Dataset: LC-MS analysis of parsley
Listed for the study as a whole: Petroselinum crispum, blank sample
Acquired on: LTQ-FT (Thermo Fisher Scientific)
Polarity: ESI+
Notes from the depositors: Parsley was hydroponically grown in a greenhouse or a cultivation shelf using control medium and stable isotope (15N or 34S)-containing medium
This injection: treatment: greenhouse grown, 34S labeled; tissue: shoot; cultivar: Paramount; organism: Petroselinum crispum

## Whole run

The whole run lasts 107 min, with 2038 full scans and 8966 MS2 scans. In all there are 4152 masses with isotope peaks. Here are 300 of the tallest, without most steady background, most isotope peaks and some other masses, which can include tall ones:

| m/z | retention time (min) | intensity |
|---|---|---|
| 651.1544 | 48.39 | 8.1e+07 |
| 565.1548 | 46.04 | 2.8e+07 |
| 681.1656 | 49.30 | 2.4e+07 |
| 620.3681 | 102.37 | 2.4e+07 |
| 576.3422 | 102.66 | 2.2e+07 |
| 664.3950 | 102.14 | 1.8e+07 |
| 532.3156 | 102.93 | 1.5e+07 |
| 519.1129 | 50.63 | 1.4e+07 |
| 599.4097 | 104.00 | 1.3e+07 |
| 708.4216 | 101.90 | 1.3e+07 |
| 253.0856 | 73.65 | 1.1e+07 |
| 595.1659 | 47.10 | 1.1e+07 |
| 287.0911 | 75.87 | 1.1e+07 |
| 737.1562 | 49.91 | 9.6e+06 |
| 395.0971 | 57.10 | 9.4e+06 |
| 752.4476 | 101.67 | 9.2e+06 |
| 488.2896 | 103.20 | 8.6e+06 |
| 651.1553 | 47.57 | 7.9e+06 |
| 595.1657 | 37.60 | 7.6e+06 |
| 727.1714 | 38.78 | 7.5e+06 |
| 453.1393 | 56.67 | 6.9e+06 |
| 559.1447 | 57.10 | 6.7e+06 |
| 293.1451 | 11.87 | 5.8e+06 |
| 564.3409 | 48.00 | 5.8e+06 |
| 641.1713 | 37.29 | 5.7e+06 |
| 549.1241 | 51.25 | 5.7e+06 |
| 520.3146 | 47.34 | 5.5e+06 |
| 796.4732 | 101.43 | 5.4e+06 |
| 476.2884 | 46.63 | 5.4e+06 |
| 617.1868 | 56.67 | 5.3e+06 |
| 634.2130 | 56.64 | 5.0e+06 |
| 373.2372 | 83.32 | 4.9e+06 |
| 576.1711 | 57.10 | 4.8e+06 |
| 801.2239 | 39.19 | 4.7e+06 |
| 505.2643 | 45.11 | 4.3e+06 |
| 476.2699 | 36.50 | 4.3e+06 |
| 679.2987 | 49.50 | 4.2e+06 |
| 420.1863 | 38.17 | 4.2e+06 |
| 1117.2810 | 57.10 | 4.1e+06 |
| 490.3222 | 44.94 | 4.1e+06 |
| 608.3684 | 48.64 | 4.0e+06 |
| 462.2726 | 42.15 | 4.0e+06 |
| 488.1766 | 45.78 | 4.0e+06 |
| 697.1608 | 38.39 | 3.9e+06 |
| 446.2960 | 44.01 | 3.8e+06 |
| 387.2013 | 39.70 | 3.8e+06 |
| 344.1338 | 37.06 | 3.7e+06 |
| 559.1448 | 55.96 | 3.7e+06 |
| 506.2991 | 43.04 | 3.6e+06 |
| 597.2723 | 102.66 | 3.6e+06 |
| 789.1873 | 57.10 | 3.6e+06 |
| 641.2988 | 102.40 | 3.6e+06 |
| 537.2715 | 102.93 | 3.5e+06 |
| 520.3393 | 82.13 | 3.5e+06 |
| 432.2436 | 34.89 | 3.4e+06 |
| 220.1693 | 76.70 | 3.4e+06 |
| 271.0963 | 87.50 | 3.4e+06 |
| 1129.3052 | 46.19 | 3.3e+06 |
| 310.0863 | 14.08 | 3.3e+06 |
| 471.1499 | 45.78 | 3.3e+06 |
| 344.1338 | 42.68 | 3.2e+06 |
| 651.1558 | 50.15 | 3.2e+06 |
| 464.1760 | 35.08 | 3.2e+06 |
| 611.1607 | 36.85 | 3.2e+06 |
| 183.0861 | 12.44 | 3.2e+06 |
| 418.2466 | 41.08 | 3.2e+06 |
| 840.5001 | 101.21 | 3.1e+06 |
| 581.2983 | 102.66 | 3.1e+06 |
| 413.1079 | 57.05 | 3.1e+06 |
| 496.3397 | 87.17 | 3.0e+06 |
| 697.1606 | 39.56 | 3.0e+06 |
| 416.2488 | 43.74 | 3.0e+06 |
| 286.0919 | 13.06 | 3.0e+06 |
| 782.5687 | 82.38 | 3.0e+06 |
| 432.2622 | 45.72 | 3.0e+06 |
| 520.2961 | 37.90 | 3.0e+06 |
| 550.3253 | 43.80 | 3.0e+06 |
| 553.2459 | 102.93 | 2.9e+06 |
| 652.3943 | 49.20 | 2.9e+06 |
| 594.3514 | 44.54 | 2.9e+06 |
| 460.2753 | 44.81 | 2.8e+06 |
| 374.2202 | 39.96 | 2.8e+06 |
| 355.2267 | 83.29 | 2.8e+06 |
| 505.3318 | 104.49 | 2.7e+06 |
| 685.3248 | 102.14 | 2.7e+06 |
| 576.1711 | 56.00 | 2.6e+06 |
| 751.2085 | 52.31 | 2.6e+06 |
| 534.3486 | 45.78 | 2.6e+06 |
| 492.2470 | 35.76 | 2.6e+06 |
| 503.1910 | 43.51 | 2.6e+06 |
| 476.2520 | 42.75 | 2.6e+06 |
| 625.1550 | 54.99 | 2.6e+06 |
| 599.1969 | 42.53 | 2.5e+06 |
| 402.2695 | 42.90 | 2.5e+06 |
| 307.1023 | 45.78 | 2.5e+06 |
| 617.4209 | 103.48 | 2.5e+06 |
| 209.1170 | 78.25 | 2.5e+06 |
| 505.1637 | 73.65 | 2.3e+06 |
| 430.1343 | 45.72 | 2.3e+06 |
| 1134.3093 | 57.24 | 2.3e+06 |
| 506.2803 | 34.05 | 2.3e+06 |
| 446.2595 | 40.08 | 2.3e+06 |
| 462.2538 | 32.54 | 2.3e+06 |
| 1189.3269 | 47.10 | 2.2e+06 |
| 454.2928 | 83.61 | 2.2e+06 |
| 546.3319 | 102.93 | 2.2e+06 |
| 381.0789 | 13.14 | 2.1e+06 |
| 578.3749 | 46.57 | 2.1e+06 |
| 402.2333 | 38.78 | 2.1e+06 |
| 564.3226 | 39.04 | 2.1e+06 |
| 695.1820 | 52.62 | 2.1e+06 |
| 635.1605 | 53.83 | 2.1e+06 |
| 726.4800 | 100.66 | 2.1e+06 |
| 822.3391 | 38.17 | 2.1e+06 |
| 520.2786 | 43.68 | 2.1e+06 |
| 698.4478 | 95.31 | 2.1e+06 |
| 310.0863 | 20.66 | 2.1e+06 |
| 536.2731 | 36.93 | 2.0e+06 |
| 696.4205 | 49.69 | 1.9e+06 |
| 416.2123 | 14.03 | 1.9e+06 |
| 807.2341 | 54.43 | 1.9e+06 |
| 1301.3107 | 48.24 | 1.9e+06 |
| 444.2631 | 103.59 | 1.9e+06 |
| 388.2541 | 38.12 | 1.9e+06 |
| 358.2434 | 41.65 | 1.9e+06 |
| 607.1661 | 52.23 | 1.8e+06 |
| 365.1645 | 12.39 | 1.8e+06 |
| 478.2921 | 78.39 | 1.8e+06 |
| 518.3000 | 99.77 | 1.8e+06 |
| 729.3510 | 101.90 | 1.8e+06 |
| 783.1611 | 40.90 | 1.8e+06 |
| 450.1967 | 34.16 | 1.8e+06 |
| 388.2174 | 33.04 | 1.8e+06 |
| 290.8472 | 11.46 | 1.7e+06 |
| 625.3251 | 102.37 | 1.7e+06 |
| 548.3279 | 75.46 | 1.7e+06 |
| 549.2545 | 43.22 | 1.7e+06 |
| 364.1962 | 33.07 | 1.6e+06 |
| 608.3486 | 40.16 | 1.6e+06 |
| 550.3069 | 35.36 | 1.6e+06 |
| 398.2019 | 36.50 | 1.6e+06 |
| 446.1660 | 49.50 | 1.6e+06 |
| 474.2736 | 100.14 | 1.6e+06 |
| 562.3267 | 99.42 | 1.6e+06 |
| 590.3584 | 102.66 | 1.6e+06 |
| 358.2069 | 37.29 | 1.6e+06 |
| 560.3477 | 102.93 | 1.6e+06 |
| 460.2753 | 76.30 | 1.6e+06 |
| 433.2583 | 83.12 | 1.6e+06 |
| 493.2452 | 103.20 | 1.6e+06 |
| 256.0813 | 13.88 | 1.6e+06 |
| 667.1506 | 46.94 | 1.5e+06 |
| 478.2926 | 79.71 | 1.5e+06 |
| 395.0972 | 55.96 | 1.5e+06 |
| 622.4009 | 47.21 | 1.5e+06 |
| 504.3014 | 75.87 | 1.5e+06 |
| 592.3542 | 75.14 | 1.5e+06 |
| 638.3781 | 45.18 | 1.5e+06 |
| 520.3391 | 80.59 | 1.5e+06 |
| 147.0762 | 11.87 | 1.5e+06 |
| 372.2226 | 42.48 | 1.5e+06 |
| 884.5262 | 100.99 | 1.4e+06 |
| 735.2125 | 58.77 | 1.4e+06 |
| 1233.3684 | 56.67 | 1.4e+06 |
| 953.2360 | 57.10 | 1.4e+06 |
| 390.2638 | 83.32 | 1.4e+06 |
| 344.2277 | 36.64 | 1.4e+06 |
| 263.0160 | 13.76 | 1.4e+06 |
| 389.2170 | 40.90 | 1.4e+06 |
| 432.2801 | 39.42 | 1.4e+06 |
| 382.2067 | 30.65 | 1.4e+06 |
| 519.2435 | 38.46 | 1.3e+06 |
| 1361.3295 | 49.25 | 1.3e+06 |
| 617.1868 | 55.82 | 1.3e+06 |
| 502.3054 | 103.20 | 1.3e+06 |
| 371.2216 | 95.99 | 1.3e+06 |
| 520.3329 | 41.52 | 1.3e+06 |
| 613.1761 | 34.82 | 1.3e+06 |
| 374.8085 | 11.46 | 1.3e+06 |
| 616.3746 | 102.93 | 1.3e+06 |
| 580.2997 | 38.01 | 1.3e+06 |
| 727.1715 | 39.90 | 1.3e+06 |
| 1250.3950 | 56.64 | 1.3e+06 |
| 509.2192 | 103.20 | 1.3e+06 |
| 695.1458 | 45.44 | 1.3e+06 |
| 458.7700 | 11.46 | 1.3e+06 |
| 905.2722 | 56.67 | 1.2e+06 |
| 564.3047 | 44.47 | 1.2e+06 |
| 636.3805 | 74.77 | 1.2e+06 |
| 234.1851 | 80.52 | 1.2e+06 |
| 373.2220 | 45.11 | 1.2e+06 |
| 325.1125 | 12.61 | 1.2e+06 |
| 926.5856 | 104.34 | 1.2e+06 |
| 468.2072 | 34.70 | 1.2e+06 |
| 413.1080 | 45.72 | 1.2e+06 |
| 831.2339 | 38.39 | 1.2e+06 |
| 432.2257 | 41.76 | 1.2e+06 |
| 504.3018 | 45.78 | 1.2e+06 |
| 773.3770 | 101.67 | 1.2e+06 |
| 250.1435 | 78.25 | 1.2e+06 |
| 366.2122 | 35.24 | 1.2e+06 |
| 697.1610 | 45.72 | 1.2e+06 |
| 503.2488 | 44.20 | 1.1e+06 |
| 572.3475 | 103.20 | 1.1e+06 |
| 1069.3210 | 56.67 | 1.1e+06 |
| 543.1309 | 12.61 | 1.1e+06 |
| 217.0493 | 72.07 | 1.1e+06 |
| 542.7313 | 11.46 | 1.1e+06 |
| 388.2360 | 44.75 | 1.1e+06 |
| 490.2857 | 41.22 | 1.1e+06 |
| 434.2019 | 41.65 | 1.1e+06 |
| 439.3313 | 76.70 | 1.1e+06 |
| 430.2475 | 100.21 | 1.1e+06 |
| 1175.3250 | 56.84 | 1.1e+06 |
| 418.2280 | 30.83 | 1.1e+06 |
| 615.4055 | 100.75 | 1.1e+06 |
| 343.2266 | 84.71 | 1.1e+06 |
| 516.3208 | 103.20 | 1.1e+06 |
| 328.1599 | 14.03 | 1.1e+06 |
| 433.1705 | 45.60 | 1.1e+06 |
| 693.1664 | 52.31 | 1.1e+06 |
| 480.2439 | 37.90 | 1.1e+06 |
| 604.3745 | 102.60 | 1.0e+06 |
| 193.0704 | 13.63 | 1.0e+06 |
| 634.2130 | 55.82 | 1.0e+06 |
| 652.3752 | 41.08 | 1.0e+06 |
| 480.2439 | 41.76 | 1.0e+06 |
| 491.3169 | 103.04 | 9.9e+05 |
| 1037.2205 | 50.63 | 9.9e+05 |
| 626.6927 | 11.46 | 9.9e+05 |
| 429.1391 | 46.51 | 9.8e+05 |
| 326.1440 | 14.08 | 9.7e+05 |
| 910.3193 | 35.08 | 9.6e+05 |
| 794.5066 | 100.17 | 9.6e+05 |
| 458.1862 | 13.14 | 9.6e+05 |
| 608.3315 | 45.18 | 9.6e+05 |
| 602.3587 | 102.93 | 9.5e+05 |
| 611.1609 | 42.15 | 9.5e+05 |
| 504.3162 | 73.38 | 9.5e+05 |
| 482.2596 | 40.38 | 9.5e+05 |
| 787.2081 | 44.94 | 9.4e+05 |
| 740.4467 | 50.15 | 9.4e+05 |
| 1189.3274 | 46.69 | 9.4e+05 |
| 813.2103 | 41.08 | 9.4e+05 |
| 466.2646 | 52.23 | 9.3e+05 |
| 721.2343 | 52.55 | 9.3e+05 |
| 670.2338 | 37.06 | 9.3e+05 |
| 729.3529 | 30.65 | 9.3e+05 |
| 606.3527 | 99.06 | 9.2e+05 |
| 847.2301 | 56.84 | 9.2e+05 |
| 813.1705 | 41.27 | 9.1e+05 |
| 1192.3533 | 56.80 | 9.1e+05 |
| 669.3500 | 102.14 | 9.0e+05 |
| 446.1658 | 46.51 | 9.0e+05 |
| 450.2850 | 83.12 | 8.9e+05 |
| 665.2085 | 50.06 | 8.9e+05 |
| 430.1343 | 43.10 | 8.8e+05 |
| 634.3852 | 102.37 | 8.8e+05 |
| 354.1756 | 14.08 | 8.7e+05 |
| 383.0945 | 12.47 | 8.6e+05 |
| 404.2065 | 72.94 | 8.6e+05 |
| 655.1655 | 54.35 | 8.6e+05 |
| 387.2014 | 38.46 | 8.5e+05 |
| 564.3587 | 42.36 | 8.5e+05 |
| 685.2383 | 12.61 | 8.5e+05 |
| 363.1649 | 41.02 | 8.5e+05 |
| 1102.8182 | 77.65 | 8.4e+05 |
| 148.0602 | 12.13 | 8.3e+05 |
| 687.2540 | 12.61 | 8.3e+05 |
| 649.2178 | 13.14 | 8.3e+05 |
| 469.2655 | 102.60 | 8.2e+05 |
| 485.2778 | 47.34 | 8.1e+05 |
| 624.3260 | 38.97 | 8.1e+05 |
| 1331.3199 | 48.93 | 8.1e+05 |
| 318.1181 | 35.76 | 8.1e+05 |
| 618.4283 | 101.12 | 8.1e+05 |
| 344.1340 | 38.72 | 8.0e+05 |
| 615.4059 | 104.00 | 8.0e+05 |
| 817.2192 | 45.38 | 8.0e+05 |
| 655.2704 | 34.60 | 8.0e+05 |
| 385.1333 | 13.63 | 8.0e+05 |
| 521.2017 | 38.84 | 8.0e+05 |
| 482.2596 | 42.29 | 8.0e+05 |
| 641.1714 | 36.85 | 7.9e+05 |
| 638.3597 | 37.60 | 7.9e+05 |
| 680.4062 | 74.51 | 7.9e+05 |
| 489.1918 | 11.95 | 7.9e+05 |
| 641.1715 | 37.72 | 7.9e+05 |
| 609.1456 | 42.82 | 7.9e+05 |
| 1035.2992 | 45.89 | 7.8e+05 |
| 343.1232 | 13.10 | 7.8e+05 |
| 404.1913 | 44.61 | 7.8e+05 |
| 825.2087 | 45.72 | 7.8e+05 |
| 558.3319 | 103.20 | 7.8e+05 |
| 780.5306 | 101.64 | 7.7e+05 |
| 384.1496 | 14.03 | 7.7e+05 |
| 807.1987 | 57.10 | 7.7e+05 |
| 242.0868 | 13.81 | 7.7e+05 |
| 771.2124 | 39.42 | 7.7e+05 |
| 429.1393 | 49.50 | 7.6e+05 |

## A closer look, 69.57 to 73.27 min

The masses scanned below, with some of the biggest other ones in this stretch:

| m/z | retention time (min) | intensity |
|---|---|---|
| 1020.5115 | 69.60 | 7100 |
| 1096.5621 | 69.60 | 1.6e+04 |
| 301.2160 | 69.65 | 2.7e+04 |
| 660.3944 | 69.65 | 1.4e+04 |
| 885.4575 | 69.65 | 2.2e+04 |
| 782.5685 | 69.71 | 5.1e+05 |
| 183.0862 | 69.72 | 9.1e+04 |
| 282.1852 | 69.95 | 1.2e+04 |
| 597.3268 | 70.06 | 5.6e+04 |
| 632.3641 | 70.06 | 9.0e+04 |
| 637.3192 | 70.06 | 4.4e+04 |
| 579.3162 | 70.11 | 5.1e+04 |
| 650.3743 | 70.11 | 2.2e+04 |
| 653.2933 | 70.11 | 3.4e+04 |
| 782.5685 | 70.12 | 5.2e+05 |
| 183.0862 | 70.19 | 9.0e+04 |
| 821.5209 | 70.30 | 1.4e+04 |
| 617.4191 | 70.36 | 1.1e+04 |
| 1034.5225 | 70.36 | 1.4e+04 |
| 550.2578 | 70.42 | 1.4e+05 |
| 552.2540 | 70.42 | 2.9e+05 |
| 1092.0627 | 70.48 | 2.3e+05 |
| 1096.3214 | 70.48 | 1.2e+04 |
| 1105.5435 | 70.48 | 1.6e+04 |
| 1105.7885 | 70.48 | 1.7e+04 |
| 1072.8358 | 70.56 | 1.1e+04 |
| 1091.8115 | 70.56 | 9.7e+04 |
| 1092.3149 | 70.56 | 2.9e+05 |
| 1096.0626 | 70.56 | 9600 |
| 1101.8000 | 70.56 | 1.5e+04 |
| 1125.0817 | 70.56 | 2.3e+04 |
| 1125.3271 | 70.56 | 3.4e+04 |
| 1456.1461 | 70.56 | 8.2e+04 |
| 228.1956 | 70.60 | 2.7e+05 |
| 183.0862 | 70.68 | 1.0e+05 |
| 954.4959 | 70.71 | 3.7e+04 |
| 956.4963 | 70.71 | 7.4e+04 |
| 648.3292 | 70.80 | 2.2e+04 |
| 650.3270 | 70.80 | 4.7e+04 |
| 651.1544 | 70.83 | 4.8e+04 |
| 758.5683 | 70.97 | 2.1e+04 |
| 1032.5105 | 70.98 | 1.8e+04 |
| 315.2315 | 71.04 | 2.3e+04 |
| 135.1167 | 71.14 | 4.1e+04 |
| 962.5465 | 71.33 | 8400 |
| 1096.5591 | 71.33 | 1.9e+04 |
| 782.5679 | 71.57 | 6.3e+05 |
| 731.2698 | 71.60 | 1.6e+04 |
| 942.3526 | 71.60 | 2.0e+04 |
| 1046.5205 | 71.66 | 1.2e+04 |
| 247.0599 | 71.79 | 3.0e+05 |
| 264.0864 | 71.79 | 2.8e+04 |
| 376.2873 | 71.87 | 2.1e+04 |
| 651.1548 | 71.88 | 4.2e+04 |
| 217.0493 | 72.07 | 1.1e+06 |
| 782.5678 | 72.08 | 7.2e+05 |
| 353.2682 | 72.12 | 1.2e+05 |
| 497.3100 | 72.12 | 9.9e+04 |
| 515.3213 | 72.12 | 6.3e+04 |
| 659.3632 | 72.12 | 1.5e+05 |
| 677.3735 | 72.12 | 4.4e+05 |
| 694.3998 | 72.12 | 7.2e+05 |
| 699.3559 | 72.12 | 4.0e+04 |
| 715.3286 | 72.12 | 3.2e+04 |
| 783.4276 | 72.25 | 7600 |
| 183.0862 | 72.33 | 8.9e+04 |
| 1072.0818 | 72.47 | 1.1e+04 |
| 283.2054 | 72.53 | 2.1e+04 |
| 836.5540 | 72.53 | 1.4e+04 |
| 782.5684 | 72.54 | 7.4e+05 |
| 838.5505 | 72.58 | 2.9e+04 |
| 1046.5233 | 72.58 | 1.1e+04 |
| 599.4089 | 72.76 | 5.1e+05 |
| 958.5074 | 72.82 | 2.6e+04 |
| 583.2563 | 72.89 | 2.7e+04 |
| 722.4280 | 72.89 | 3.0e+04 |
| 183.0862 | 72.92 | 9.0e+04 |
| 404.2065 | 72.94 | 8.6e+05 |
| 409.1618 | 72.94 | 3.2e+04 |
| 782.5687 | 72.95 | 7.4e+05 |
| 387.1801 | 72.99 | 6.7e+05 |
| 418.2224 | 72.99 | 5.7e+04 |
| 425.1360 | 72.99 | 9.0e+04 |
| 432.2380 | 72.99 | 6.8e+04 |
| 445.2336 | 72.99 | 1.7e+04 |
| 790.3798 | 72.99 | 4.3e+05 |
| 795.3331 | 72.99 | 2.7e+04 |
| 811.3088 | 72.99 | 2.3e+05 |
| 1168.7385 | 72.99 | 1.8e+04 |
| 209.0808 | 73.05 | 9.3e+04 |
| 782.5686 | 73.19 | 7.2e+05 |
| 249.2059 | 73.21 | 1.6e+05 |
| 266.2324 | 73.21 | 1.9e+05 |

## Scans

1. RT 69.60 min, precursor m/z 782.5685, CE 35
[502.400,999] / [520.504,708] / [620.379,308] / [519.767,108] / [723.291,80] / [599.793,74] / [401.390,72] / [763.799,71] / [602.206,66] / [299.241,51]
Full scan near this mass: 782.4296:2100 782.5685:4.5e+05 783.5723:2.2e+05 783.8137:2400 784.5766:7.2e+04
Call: Probably PC 36:4, C44H80NO8P, as [M+H]+.

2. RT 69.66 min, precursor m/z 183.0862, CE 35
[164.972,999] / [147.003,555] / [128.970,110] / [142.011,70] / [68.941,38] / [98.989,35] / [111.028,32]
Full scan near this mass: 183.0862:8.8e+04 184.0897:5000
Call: Tentative composition C6H15O6+. Much of the strong signal is not assigned to this ion.

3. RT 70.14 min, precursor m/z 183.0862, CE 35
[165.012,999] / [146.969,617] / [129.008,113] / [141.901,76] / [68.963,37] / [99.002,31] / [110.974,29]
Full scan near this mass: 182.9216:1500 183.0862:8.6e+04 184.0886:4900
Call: Tentative composition C6H15O6+. Much of the strong signal is not assigned to this ion.

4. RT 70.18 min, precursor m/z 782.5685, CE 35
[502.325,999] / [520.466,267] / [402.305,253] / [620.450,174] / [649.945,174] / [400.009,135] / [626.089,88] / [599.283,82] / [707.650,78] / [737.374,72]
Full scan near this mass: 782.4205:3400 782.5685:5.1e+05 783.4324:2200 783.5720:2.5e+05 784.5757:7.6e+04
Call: Tentative composition C44H81NO8P+.

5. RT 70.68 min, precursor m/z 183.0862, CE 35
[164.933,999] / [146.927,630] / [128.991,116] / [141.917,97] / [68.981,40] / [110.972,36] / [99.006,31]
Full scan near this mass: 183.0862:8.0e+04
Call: Tentative composition C6H15O6+. A better scan would help confirm this. Much of the strong signal is not assigned to this ion.

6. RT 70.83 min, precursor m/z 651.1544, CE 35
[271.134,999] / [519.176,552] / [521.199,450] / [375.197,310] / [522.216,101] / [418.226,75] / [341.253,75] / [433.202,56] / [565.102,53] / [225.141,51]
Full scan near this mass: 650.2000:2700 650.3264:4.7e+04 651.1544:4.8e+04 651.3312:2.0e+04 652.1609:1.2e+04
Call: The ion is C29H31O17+. A better scan would help confirm this.

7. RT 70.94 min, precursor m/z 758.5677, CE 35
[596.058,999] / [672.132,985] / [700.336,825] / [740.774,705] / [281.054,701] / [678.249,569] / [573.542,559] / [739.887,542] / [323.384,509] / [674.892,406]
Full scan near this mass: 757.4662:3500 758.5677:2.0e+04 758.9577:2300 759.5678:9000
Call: Tentative composition C42H81NO8P+. Much of the strong signal is not assigned to this ion.

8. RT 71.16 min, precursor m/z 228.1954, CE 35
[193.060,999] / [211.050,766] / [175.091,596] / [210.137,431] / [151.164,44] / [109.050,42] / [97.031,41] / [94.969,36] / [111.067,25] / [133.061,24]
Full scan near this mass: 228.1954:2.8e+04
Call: Tentative composition C13H26NO2+. A better scan would help confirm this. Much of the strong signal is not assigned to this ion.

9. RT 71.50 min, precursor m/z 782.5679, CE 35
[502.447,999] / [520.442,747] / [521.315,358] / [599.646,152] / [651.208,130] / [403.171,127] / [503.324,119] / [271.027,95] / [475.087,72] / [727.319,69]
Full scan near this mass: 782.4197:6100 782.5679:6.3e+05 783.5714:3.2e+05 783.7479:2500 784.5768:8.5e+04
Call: A weak lead: PC 36:4, C44H80NO8P, [M+H]+. Confidence 0.57.
Peaks: 502.447 = C29H60NO5+

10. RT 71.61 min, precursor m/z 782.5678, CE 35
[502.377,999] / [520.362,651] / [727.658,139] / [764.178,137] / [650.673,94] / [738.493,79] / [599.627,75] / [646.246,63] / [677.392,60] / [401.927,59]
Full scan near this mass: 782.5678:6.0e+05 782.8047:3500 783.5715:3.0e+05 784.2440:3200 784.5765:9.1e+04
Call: Tentative composition C44H81NO8P+. Confidence 0.57. Likely class: Glycerophospholipids.

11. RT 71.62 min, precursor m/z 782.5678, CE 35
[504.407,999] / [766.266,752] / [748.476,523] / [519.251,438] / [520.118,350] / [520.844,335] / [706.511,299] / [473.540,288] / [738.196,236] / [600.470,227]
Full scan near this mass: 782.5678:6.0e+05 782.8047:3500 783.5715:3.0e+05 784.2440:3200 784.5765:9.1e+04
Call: A weak lead: PC 36:4, C44H80NO8P, [M+H]+. Much of the strong signal is not assigned to this ion.

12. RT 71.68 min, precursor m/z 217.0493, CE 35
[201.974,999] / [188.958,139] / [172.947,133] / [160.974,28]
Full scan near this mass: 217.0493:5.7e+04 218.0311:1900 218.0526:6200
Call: Tentative composition C12H9O4+. A better scan would help confirm this. Much of the strong signal is not assigned to this ion.

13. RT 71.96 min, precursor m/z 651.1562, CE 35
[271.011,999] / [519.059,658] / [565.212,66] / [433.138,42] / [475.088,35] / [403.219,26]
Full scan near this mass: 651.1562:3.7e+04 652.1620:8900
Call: Tentative formulas, best first: C24H38NaO15P2+, score 0.22. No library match.

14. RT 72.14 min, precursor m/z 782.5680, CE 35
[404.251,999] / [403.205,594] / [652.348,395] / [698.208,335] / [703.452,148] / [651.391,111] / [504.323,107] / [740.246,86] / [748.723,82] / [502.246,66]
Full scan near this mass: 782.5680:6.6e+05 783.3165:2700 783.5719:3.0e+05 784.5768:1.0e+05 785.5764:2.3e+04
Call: A weak lead: PC 36:4, C44H80NO8P, [M+H]+.

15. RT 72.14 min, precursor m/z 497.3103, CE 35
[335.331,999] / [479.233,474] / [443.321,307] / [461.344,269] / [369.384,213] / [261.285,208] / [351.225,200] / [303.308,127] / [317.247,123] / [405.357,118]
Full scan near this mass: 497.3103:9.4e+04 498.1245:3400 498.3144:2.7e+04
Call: Tentative composition C27H45O8+. Much of the strong signal is not assigned to this ion.

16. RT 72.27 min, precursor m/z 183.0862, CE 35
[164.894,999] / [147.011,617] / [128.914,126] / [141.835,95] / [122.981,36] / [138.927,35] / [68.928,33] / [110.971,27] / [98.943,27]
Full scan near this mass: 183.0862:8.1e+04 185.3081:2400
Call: Tentative composition C6H15O6+. Much of the strong signal is not assigned to this ion.

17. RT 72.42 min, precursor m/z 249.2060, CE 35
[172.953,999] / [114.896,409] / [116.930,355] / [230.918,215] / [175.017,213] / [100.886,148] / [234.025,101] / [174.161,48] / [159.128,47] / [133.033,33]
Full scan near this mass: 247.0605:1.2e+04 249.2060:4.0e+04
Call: Reads as inorganic or metal-containing ion. A better scan would help confirm this. Confidence 0.78.

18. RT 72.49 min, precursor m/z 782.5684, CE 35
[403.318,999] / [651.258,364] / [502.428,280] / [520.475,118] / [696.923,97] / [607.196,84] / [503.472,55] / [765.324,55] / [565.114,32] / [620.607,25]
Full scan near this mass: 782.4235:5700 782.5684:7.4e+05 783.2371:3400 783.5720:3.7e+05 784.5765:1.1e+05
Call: Tentative composition C44H81NO8P+.

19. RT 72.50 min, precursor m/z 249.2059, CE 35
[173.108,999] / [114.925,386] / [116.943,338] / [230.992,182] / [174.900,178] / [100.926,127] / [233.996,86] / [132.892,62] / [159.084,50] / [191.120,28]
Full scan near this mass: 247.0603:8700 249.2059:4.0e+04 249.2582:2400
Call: Reads as inorganic or metal-containing ion. A better scan would help confirm this. Confidence 0.78.

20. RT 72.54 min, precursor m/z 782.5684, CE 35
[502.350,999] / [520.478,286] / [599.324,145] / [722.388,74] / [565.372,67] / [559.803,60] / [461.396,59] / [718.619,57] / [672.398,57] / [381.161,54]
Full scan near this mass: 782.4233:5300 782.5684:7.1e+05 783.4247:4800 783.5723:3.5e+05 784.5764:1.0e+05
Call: A weak lead: PC 36:4, C44H80NO8P, [M+H]+. Confidence 0.64.
Peaks: 502.350 = C23H53NO8P+ | 381.161 = C23H26O3P+

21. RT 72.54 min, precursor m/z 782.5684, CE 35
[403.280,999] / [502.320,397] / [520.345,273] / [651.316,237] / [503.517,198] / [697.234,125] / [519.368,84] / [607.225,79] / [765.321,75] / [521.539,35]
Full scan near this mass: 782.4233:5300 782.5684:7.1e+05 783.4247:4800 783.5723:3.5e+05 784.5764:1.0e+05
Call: Tentative composition C44H81NO8P+. A better scan would help confirm this. Much of the strong signal is not assigned to this ion.

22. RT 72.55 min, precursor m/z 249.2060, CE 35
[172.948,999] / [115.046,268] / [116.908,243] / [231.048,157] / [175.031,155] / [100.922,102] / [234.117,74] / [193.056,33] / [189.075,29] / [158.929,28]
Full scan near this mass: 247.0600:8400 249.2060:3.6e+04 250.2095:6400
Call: Reads as inorganic or metal-containing ion. A better scan would help confirm this. Confidence 0.78.

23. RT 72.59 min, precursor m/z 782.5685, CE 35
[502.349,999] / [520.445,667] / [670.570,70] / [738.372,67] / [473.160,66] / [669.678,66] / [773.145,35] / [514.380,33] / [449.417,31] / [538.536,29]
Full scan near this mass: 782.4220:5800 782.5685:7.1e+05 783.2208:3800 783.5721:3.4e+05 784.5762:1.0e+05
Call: Probably PC 36:4, C44H80NO8P, as [M+H]+. A better scan would help confirm this. Confidence 0.84.
Peaks: 502.349 = C23H53NO8P+

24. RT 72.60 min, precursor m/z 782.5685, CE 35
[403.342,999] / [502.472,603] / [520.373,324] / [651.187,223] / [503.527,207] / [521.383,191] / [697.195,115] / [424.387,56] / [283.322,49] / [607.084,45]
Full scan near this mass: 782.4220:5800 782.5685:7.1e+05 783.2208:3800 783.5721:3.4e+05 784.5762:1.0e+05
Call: Tentative composition C44H81NO8P+.

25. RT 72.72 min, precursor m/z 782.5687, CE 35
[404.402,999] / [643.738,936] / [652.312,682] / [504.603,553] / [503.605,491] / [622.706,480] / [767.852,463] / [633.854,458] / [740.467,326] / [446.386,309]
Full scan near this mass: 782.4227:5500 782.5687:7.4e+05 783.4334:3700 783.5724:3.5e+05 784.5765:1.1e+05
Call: Probably PC 36:4, C44H80NO8P, as [M+H]+. Much of the strong signal is not assigned to this ion.

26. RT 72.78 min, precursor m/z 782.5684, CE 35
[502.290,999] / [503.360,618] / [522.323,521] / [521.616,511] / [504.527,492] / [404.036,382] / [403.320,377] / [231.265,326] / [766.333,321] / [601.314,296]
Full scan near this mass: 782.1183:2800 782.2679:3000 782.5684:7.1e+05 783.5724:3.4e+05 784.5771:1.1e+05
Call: Tentative composition C44H81NO8P+. A better scan would help confirm this.

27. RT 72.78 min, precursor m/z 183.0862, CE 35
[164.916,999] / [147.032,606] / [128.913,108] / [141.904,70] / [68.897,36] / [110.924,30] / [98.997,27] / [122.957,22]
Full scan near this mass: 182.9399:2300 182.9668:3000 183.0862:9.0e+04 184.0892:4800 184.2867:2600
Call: Tentative composition C6H15O6+. Much of the strong signal is not assigned to this ion.

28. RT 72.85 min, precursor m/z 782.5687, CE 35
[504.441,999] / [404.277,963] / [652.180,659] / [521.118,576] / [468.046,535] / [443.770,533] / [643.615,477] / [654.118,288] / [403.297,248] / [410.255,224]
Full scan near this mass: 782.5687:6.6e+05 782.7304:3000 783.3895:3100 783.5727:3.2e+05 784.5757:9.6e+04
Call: Probably PC 36:4, C44H80NO8P, as [M+H]+. Much of the strong signal is not assigned to this ion.

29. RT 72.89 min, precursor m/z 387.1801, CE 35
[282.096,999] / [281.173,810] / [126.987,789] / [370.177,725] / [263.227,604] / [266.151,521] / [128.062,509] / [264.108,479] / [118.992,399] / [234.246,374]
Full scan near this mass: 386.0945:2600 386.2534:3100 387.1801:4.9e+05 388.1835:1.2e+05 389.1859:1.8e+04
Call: Tentative composition C22H27O6+. Much of the strong signal is not assigned to this ion.

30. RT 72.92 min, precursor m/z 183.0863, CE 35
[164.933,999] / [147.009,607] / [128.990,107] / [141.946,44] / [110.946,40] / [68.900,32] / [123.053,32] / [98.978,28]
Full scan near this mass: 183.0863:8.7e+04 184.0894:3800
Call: Tentative composition C6H15O6+. A better scan would help confirm this. Much of the strong signal is not assigned to this ion.

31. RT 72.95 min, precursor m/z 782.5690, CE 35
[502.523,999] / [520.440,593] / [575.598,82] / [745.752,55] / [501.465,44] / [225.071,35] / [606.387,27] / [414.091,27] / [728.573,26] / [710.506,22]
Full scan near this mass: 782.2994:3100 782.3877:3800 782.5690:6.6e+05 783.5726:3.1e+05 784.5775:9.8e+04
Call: Tentative composition C44H81NO8P+.

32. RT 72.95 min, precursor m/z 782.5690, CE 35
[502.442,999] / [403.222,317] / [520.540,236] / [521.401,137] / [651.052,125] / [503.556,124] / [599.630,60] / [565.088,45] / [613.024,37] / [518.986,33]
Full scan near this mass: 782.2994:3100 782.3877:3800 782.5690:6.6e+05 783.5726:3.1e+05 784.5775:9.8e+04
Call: Tentative composition C44H81NO8P+.

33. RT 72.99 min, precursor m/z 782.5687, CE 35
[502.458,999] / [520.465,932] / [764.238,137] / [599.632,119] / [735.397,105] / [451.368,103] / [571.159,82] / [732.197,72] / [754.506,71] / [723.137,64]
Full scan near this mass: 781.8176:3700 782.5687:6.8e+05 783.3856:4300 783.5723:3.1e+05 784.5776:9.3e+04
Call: Tentative composition C44H81NO8P+. A better scan would help confirm this. Confidence 0.86.
Peaks: 451.368 = C27H49NO4+•

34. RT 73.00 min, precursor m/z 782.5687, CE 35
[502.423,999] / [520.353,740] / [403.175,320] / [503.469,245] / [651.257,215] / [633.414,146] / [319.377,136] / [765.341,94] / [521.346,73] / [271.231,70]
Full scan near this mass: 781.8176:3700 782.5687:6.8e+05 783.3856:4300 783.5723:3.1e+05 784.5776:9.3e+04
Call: Tentative composition C44H81NO8P+.

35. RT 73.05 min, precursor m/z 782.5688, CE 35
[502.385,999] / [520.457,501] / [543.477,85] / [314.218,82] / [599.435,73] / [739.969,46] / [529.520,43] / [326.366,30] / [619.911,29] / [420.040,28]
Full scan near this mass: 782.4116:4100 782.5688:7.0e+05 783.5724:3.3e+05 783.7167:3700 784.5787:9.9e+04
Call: Tentative composition C44H81NO8P+.

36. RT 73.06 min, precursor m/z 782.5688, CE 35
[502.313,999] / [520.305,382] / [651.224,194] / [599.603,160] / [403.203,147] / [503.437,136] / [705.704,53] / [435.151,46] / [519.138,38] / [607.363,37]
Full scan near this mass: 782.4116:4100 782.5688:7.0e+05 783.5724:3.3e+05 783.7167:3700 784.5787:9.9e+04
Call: Tentative composition C44H81NO8P+. Much of the strong signal is not assigned to this ion.

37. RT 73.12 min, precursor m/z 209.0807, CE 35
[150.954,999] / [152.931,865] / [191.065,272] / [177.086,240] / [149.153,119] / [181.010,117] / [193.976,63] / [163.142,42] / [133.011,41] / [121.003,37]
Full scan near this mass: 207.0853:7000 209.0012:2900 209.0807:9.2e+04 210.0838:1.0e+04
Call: Tentative composition C11H13O4+. Much of the strong signal is not assigned to this ion.

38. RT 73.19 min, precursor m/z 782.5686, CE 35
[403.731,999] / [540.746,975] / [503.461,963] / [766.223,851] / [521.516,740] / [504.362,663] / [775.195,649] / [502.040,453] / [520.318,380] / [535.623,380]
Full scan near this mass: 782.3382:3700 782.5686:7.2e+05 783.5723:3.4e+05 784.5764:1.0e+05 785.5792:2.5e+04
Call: Tentative composition C44H81NO8P+. Much of the strong signal is not assigned to this ion.

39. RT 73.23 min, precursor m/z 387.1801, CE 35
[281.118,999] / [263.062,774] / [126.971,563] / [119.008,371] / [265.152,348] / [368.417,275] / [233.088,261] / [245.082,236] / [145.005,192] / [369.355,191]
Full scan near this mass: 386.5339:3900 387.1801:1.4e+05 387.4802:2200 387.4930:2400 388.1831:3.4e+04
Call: Tentative composition C22H27O6+. Much of the strong signal is not assigned to this ion.

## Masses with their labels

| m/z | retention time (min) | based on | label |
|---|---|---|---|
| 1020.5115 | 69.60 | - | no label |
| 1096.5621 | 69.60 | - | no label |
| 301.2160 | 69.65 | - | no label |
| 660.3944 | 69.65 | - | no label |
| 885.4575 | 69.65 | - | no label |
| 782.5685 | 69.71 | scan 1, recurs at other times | likely PC 36:4, C44H80NO8P [M+H]+ (perhaps background, or a peak's tail) |
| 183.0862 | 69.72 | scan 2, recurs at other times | tentatively C6H15O6+ (the spectrum may be mixed) (perhaps background, or a peak's tail) |
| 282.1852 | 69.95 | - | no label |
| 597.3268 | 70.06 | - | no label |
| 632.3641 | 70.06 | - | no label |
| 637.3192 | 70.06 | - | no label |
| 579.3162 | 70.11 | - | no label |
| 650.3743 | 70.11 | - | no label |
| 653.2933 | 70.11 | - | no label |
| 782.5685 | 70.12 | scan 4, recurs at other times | tentatively C44H81NO8P+ (perhaps background, or a peak's tail) |
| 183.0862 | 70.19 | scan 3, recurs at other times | tentatively C6H15O6+ (the spectrum may be mixed) (perhaps background, or a peak's tail) |
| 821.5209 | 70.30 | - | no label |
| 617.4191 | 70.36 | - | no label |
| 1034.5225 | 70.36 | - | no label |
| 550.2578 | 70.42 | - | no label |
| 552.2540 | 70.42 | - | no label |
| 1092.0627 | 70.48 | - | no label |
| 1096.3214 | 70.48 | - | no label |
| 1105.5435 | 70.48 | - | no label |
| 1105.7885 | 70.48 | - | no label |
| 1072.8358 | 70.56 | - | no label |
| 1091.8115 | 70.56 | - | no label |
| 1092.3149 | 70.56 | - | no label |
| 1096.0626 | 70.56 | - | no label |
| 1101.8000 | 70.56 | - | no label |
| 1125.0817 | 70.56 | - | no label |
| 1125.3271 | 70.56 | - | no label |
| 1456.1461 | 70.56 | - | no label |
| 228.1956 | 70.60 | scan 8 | tentatively C13H26NO2+ (the spectrum may be mixed) |
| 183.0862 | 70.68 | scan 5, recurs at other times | tentatively C6H15O6+ (the spectrum may be mixed) (perhaps background, or a peak's tail) |
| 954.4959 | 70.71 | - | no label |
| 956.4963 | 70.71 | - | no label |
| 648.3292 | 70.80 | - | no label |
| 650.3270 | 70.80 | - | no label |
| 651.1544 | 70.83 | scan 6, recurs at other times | probably C29H31O17+ (perhaps background, or a peak's tail) |
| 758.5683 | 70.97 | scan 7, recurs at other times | tentatively C42H81NO8P+ (the spectrum may be mixed) (perhaps background, or a peak's tail) |
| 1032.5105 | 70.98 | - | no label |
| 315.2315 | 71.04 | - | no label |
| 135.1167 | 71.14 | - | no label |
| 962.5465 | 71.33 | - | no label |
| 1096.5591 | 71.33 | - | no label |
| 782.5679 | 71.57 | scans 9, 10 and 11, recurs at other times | tentatively PC 36:4, C44H80NO8P [M+H]+ (perhaps background, or a peak's tail) |
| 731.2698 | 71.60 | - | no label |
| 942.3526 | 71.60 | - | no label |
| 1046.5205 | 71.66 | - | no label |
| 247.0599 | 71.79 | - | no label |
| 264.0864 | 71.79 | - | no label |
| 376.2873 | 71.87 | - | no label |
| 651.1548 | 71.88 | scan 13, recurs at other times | no label (perhaps background, or a peak's tail) |
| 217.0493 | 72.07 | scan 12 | tentatively C12H9O4+ (the spectrum may be mixed) |
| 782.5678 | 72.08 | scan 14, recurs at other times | tentatively PC 36:4, C44H80NO8P [M+H]+ (perhaps background, or a peak's tail) |
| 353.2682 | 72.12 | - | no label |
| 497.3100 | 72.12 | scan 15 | tentatively C27H45O8+ (the spectrum may be mixed) |
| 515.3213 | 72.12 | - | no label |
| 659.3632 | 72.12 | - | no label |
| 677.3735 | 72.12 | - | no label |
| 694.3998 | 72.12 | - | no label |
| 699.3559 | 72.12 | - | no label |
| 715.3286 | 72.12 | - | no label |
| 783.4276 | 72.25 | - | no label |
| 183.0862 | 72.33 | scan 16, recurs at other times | tentatively C6H15O6+ (the spectrum may be mixed) (perhaps background, or a peak's tail) |
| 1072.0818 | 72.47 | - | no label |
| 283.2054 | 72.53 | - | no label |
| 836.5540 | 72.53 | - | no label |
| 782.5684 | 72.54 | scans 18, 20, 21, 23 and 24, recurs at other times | likely PC 36:4, C44H80NO8P [M+H]+ (perhaps background, or a peak's tail) |
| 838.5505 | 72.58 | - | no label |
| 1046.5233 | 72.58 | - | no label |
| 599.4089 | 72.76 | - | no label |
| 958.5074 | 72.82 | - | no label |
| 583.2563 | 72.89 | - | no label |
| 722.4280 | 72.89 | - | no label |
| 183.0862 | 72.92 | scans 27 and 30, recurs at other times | tentatively C6H15O6+ (the spectrum may be mixed) (perhaps background, or a peak's tail) |
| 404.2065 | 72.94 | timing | probably [M+NH4]+ of the molecule that gives 387.1801 (tentatively C22H26O6) |
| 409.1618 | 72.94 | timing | probably [M+Na]+ of the molecule that gives 387.1801 (tentatively C22H26O6) |
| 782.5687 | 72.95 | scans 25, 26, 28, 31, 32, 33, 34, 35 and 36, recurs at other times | likely PC 36:4, C44H80NO8P [M+H]+ (the spectrum may be mixed) (perhaps background, or a peak's tail) |
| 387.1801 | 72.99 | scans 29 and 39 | tentatively C22H27O6+ (the spectrum may be mixed), which with 409.1618, 404.2065, 425.1360, 795.3331, 790.3798 and 811.3088 fits [M+H]+ of C22H26O6 |
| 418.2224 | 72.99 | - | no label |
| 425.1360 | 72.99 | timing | probably [M+K]+ of the molecule that gives 387.1801 (tentatively C22H26O6) |
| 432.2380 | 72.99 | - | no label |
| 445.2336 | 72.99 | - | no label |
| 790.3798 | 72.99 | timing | probably [2M+NH4]+ of the molecule that gives 387.1801 (tentatively C22H26O6) |
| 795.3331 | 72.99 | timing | probably [2M+Na]+ of the molecule that gives 387.1801 (tentatively C22H26O6) |
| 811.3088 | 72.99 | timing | probably [2M+K]+ of the molecule that gives 387.1801 (tentatively C22H26O6) |
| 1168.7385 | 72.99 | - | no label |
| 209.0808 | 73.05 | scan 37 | tentatively C11H13O4+ (the spectrum may be mixed) |
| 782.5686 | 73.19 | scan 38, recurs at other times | tentatively C44H81NO8P+ (the spectrum may be mixed) (perhaps background, or a peak's tail) |
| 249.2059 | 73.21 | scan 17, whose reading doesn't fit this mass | no label |
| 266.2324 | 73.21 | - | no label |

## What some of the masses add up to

- At 72.99 min, 7 masses probably come from one molecule, C22H26O6: 387.1801 [M+H]+, 409.1618 [M+Na]+, 404.2065 [M+NH4]+, 425.1360 [M+K]+, 795.3331 [2M+Na]+, 790.3798 [2M+NH4]+ and 811.3088 [2M+K]+.